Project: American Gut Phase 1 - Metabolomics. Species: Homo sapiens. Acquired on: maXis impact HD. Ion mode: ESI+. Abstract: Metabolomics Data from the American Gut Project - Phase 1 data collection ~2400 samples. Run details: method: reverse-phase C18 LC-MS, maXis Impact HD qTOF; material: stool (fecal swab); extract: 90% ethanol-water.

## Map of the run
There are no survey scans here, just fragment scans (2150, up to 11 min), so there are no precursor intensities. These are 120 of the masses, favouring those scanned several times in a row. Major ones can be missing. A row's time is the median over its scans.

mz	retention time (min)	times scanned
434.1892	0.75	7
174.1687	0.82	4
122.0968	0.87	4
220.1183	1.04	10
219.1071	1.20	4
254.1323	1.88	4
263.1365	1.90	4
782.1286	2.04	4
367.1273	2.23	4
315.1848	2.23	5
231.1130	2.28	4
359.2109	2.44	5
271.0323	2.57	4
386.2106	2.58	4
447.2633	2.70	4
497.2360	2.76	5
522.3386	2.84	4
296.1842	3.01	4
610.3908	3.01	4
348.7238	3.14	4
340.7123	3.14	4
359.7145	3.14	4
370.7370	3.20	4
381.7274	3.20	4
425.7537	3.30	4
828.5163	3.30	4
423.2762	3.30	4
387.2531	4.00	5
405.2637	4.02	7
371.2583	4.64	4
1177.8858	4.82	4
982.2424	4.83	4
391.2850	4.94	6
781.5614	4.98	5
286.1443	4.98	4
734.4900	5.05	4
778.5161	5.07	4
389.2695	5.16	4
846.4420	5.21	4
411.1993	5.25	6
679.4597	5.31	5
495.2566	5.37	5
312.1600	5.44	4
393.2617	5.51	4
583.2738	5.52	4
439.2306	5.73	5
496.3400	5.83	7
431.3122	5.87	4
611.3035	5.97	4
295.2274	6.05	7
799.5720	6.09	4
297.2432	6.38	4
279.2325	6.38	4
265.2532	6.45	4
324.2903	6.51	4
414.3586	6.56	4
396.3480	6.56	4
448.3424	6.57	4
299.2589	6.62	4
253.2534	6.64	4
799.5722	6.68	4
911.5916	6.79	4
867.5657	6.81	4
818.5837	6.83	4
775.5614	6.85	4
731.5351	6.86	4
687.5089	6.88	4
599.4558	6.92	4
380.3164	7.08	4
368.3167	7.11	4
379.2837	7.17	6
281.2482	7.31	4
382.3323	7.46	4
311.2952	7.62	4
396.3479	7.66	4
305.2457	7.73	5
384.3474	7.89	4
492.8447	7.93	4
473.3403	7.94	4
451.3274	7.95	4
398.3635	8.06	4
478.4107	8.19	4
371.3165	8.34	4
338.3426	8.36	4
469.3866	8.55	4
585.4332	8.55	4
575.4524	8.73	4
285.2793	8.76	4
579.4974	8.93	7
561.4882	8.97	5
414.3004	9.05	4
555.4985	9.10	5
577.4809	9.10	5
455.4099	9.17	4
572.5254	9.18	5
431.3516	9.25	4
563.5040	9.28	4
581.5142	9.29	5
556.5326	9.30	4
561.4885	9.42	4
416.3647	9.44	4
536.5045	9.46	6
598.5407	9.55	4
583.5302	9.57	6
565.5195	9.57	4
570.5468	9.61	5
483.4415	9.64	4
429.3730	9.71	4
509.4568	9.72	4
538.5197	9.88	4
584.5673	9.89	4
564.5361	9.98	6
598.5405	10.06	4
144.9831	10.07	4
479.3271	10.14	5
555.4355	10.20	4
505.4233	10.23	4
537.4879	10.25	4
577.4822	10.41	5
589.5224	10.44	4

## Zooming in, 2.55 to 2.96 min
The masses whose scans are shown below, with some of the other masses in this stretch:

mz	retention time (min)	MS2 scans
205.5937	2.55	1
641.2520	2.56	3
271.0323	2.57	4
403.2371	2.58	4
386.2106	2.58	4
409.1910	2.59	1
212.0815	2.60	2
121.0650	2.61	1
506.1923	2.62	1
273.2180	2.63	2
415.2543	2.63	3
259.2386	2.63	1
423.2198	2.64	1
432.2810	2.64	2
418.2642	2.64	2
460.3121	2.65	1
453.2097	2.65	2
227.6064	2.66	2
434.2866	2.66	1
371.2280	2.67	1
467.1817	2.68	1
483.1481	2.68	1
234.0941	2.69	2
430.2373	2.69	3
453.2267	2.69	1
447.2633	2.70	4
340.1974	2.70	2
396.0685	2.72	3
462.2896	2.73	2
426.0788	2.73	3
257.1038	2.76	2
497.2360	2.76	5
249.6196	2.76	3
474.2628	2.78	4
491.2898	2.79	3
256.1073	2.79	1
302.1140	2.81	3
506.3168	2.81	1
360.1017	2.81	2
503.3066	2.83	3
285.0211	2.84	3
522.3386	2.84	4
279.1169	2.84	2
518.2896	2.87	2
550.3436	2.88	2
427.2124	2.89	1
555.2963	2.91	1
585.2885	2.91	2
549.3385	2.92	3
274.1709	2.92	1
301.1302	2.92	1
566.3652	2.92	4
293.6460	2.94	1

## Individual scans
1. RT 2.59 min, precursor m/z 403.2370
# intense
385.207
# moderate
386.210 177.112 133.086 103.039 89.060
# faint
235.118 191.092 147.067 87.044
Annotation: Likely magnesium adduct ion: MgC14H36N4O6Na+.

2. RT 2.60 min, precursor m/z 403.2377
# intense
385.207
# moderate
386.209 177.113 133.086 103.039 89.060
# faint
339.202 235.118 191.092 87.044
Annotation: Likely magnesium adduct ion: MgC14H36N4O6Na+.

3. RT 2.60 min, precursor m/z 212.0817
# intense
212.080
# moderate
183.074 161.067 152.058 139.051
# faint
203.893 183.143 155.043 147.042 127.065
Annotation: Unassigned.

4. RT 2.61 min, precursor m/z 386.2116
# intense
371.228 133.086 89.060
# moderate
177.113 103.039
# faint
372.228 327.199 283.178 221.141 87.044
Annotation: Likely magnesium adduct ion: MgC13H34N2O9+. This scan alone may not settle the call.

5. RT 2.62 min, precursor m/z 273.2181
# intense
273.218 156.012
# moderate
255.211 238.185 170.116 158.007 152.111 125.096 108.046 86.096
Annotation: Fragments with one fitting formula: 86.096 C5H12N+. Often a marker: 86.096 (leucine or isoleucine immonium); isomers are possible.

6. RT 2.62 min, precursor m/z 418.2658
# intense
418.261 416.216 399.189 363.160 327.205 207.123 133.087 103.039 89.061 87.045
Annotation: Fragments with one fitting formula: 103.039 C4H7O3+, 89.061 C4H9O2+, 87.045 C4H7O2+. Often a marker: 89.061 (polyethylene glycol unit); isomers are possible.

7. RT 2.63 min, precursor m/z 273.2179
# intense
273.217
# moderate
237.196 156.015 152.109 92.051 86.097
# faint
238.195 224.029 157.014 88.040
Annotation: Best ion formula, uncertain: C14H29N2O3+.

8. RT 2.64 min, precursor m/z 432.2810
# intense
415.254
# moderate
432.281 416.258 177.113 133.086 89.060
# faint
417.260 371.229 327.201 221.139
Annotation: [M+NH4]+ of C18H38O10, probably Nonaethylene glycol, OCCOCCOCCOCCOCCOCCOCCOCCOCCO. Class: Organooxygen compounds.
Ranked candidates for C18H38O10 [M+NH4]+:
0.87 Nonaethylene glycol, OCCOCCOCCOCCOCCOCCOCCOCCOCCO
0.13 other
Fragment ions:
89.060 C4H9O2+ from *CCOCCO
221.139 C10H21O5+ from *CCOCCOCCOCCOCCO
415.254 C18H39O10+ loss of NH3
432.281 precursor

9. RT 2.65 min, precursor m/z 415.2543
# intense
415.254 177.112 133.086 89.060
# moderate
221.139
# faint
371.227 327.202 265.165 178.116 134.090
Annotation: Comes out with scan 8, and the two masses fit one molecule, C18H38O10, as [M+NH4]+ there and [M+H]+ here. [M+H]+, C18H38O10, OCCOCCOCCOCCOCCOCCOCCOCCOCCO, Nonaethylene glycol [level 2]. Class: Organooxygen compounds.
Fragment ions:
89.060 C4H9O2+ from *CCOCCO
221.139 C10H21O5+ from *CCOCCOCCOCCOCCO
265.165 C12H25O6+ from *CCOCCOCCOCCOCCOCCO
327.202 C14H31O8+ from *OCCOCCOCCOCCOCCOCCOCCO
371.227 C16H35O9+ loss of C2H4O
415.254 precursor

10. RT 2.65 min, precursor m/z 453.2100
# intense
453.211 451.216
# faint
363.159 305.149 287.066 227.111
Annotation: Elutes with scan 8, and together they fit one molecule, C18H38O10, as [M+NH4]+ there and [M+K]+ here. So this ion is probably C18H38KO10+.

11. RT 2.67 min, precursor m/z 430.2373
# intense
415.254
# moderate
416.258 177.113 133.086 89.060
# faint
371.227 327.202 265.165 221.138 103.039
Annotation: Fragments with one fitting formula: 89.060 C4H9O2+. Often a marker: 89.060 (polyethylene glycol unit); isomers are possible.

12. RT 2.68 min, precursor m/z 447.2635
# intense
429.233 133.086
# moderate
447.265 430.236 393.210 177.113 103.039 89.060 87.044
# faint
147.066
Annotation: Fragments with one fitting formula: 103.039 C4H7O3+, 89.060 C4H9O2+, 87.044 C4H7O2+. Often a marker: 89.060 (polyethylene glycol unit); isomers are possible.

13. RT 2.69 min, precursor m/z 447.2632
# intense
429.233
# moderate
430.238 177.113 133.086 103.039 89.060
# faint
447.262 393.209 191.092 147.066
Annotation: Fragments with one fitting formula: 103.039 C4H7O3+, 89.060 C4H9O2+. Often a marker: 89.060 (polyethylene glycol unit); isomers are possible.

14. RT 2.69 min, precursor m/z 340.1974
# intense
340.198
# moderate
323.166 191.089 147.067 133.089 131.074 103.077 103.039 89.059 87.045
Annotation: Ion formula C14H30NO8+; adduct and structure open. This scan alone may not settle the call.

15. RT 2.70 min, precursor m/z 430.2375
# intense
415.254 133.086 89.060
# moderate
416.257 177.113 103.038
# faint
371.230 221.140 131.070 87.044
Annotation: Fragments with one fitting formula: 89.060 C4H9O2+. Often a marker: 89.060 (polyethylene glycol unit); isomers are possible.

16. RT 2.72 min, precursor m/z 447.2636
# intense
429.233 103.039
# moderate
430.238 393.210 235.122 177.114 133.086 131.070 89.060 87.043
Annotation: Fragments with one fitting formula: 103.039 C4H7O3+, 89.060 C4H9O2+. Often a marker: 89.060 (polyethylene glycol unit); isomers are possible.

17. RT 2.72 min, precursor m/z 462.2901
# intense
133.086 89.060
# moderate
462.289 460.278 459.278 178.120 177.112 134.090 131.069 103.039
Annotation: C19H44NO11+; most likely C19H40O11 as [M+NH4]+. No structure assigned. This scan alone may not settle the call.
Ranked candidates for C19H40O11 [M+NH4]+:
0.23 OCCOCCOCCOCCOCCOCCOCCOCCOCCOCO
0.03 COC(O)COCCOCCOCCOCCOCCOCCOCCOCCO
0.74 other
Fragment ions:
89.060 C4H9O2+
103.039 C4H7O3+
462.289 precursor

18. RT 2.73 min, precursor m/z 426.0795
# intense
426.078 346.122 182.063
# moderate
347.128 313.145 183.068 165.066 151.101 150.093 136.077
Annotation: C17H20N3O6S2+; most likely C17H19N3O6S2 as [M+H]+. No structure assigned.
Fragment ions:
136.077 C8H10NO+
165.066 C8H9N2O2+
346.122 C17H20N3O3S+ loss of SO3
426.078 precursor

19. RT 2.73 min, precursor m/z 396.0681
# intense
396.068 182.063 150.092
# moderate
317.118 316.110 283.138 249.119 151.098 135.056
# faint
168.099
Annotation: C16H18N3O5S2+; most likely C16H17N3O5S2 as [M+H]+. No structure assigned.
Ranked candidates for C16H17N3O5S2 [M+H]+:
0.22 COc1c(C)cnc(CSc2nc3ccc(OS(=O)(=O)O)cc3[nH]2)c1C (in silico)
0.78 other
Fragment ions:
135.056 C7H7N2O+
150.092 C9H12NO+
182.063 C9H12NOS+
396.068 precursor

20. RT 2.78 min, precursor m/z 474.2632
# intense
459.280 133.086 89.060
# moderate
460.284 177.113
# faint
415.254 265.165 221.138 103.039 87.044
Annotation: Fragments with one fitting formula: 103.039 C4H7O3+, 89.060 C4H9O2+. Often a marker: 89.060 (polyethylene glycol unit); isomers are possible.

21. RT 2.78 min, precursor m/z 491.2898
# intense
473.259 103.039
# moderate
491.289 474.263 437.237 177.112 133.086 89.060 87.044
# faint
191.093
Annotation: Fragments with one fitting formula: 103.039 C4H7O3+, 89.060 C4H9O2+, 87.044 C4H7O2+. Often a marker: 89.060 (polyethylene glycol unit); isomers are possible.

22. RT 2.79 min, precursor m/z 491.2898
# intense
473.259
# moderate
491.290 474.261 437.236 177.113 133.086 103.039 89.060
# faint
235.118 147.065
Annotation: Fragments with one fitting formula: 103.039 C4H7O3+, 89.060 C4H9O2+. Often a marker: 89.060 (polyethylene glycol unit); isomers are possible.

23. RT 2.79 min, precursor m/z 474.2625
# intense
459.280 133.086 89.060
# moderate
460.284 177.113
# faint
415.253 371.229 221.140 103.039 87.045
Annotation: Fragments with one fitting formula: 103.039 C4H7O3+, 89.060 C4H9O2+. Often a marker: 89.060 (polyethylene glycol unit); isomers are possible.

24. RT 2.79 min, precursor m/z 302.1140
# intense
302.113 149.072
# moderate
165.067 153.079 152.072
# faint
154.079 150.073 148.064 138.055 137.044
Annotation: C15H16N3O4+; most likely C15H15N3O4 as [M+H]+. No structure assigned. This scan alone may not settle the call.
Fragment ions:
138.055 C7H8NO2+
148.064 C8H8N2O+•
149.072 C8H9N2O+
153.079 C8H11NO2+•
165.067 C8H9N2O2+
302.113 precursor

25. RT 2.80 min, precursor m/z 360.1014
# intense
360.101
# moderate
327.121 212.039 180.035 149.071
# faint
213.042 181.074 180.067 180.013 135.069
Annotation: C17H17N3O4S, [M+H]+: Omeprazole sulfide 5-carboxylic acid or an isomer (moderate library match). c1cc2[nH]c(SCc3ncc(C(=O)O)c(OC)c3C)nc2cc1OC.
Fragment ions:
149.071 C8H9N2O+
180.035 C8H8N2OS+•
180.067 C9H10NO3+
181.074 C9H11NO3+•
212.039 C9H10NO3S+
360.101 precursor

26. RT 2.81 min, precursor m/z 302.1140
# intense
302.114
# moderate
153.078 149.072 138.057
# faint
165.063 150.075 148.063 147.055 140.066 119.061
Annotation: C15H16N3O4+; most likely C15H15N3O4 as [M+H]+. No structure assigned. This scan alone may not settle the call.
Fragment ions:
119.061 C7H7N2+
147.055 C8H7N2O+
148.063 C8H8N2O+•
149.072 C8H9N2O+
153.078 C8H11NO2+•
302.114 precursor

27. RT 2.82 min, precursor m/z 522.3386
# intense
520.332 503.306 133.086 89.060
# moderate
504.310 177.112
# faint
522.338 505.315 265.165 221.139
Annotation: Fragments with one fitting formula: 89.060 C4H9O2+. Often a marker: 89.060 (polyethylene glycol unit); isomers are possible.

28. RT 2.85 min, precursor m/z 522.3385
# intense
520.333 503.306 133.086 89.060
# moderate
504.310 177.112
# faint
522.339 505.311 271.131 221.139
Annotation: Fragments with one fitting formula: 89.060 C4H9O2+. Often a marker: 89.060 (polyethylene glycol unit); isomers are possible.

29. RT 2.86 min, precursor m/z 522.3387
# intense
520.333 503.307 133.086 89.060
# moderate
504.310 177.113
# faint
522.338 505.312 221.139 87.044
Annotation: Fragments with one fitting formula: 89.060 C4H9O2+. Often a marker: 89.060 (polyethylene glycol unit); isomers are possible.

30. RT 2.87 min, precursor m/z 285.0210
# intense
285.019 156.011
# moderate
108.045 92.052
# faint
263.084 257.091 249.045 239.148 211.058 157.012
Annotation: Formula candidates: C10H10ClN4O2S+ 0.48. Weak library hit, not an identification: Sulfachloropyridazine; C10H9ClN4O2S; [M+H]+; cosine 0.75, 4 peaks.

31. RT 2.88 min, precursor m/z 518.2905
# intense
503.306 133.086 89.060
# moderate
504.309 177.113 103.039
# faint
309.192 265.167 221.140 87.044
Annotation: Fragments with one fitting formula: 103.039 C4H7O3+, 89.060 C4H9O2+, 87.044 C4H7O2+. Often a marker: 89.060 (polyethylene glycol unit); isomers are possible.

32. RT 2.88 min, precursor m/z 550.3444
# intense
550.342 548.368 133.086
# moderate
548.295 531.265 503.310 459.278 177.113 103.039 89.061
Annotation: Ion formula C23H52NO13+; adduct and structure open. This scan alone may not settle the call.

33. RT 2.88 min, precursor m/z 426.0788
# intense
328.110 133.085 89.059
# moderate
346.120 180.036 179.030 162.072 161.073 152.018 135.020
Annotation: Best ion formula, uncertain: C17H20N3O6S2+. This scan alone may not settle the call.

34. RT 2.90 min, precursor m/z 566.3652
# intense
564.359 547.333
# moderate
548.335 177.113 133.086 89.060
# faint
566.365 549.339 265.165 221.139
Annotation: Fragments with one fitting formula: 89.060 C4H9O2+. Often a marker: 89.060 (polyethylene glycol unit); isomers are possible.

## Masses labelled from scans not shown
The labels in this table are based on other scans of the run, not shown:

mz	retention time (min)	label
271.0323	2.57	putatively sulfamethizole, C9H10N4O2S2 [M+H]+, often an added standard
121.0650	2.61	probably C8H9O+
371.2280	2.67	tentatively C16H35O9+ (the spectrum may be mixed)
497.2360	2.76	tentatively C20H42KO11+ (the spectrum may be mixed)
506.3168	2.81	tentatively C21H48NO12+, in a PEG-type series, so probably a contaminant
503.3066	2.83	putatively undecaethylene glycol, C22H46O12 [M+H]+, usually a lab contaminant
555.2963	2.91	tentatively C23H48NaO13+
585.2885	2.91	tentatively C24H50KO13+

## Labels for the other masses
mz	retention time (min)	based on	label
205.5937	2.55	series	likely a PEG-type polymer or detergent, in a series 44.026 Da apart in neutral mass
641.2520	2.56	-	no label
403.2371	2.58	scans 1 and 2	probably a magnesium adduct ion, in a PEG-type series, so probably a contaminant
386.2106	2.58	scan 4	probably a magnesium adduct ion
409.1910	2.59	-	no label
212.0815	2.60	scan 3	no label
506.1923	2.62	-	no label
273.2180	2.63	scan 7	tentatively C14H29N2O3+
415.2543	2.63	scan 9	putatively Nonaethylene glycol, C18H38O10 [M+H]+, usually a lab contaminant
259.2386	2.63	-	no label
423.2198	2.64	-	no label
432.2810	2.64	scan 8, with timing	probably [M+NH4]+ of the molecule that gives 415.2543 (putatively Nonaethylene glycol), usually a lab contaminant
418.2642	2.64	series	likely a PEG-type polymer or detergent, in a series 44.026 Da apart in neutral mass
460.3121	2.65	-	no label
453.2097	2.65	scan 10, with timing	probably [M+K]+ of the molecule that gives 415.2543 (putatively Nonaethylene glycol), usually a lab contaminant
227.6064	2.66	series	likely a PEG-type polymer or detergent, in a series 44.026 Da apart in neutral mass
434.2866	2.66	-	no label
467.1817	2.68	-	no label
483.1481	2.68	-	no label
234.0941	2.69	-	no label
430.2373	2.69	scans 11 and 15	no label
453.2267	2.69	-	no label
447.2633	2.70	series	likely a PEG-type polymer or detergent, in a series 44.026 Da apart in neutral mass
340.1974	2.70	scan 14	probably C14H30NO8+
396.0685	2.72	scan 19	probably C16H17N3O5S2 [M+H]+
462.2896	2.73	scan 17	probably C19H40O11 [M+NH4]+, in a PEG-type series, so probably a contaminant
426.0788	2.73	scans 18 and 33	probably C17H19N3O6S2 [M+H]+
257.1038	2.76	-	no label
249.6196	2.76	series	likely a PEG-type polymer or detergent, in a series 44.026 Da apart in neutral mass
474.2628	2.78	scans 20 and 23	no label
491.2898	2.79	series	likely a PEG-type polymer or detergent, in a series 44.026 Da apart in neutral mass
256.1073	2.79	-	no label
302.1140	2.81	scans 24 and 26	probably C15H15N3O4 [M+H]+
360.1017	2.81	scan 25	tentatively Omeprazole sulfide 5-carboxylic acid or an isomer, C17H17N3O4S [M+H]+
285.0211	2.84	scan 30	no label
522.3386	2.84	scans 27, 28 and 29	no label
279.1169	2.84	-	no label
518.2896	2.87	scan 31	no label
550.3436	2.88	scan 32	probably C23H52NO13+, in a PEG-type series, so probably a contaminant
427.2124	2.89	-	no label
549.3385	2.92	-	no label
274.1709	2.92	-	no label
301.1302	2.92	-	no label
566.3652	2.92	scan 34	no label
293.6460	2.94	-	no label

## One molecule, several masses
- At 2.63 min, 3 masses probably come from one molecule, putatively Nonaethylene glycol (C18H38O10), usually a lab contaminant: 415.2543 [M+H]+, 432.2810 [M+NH4]+ and 453.2097 [M+K]+.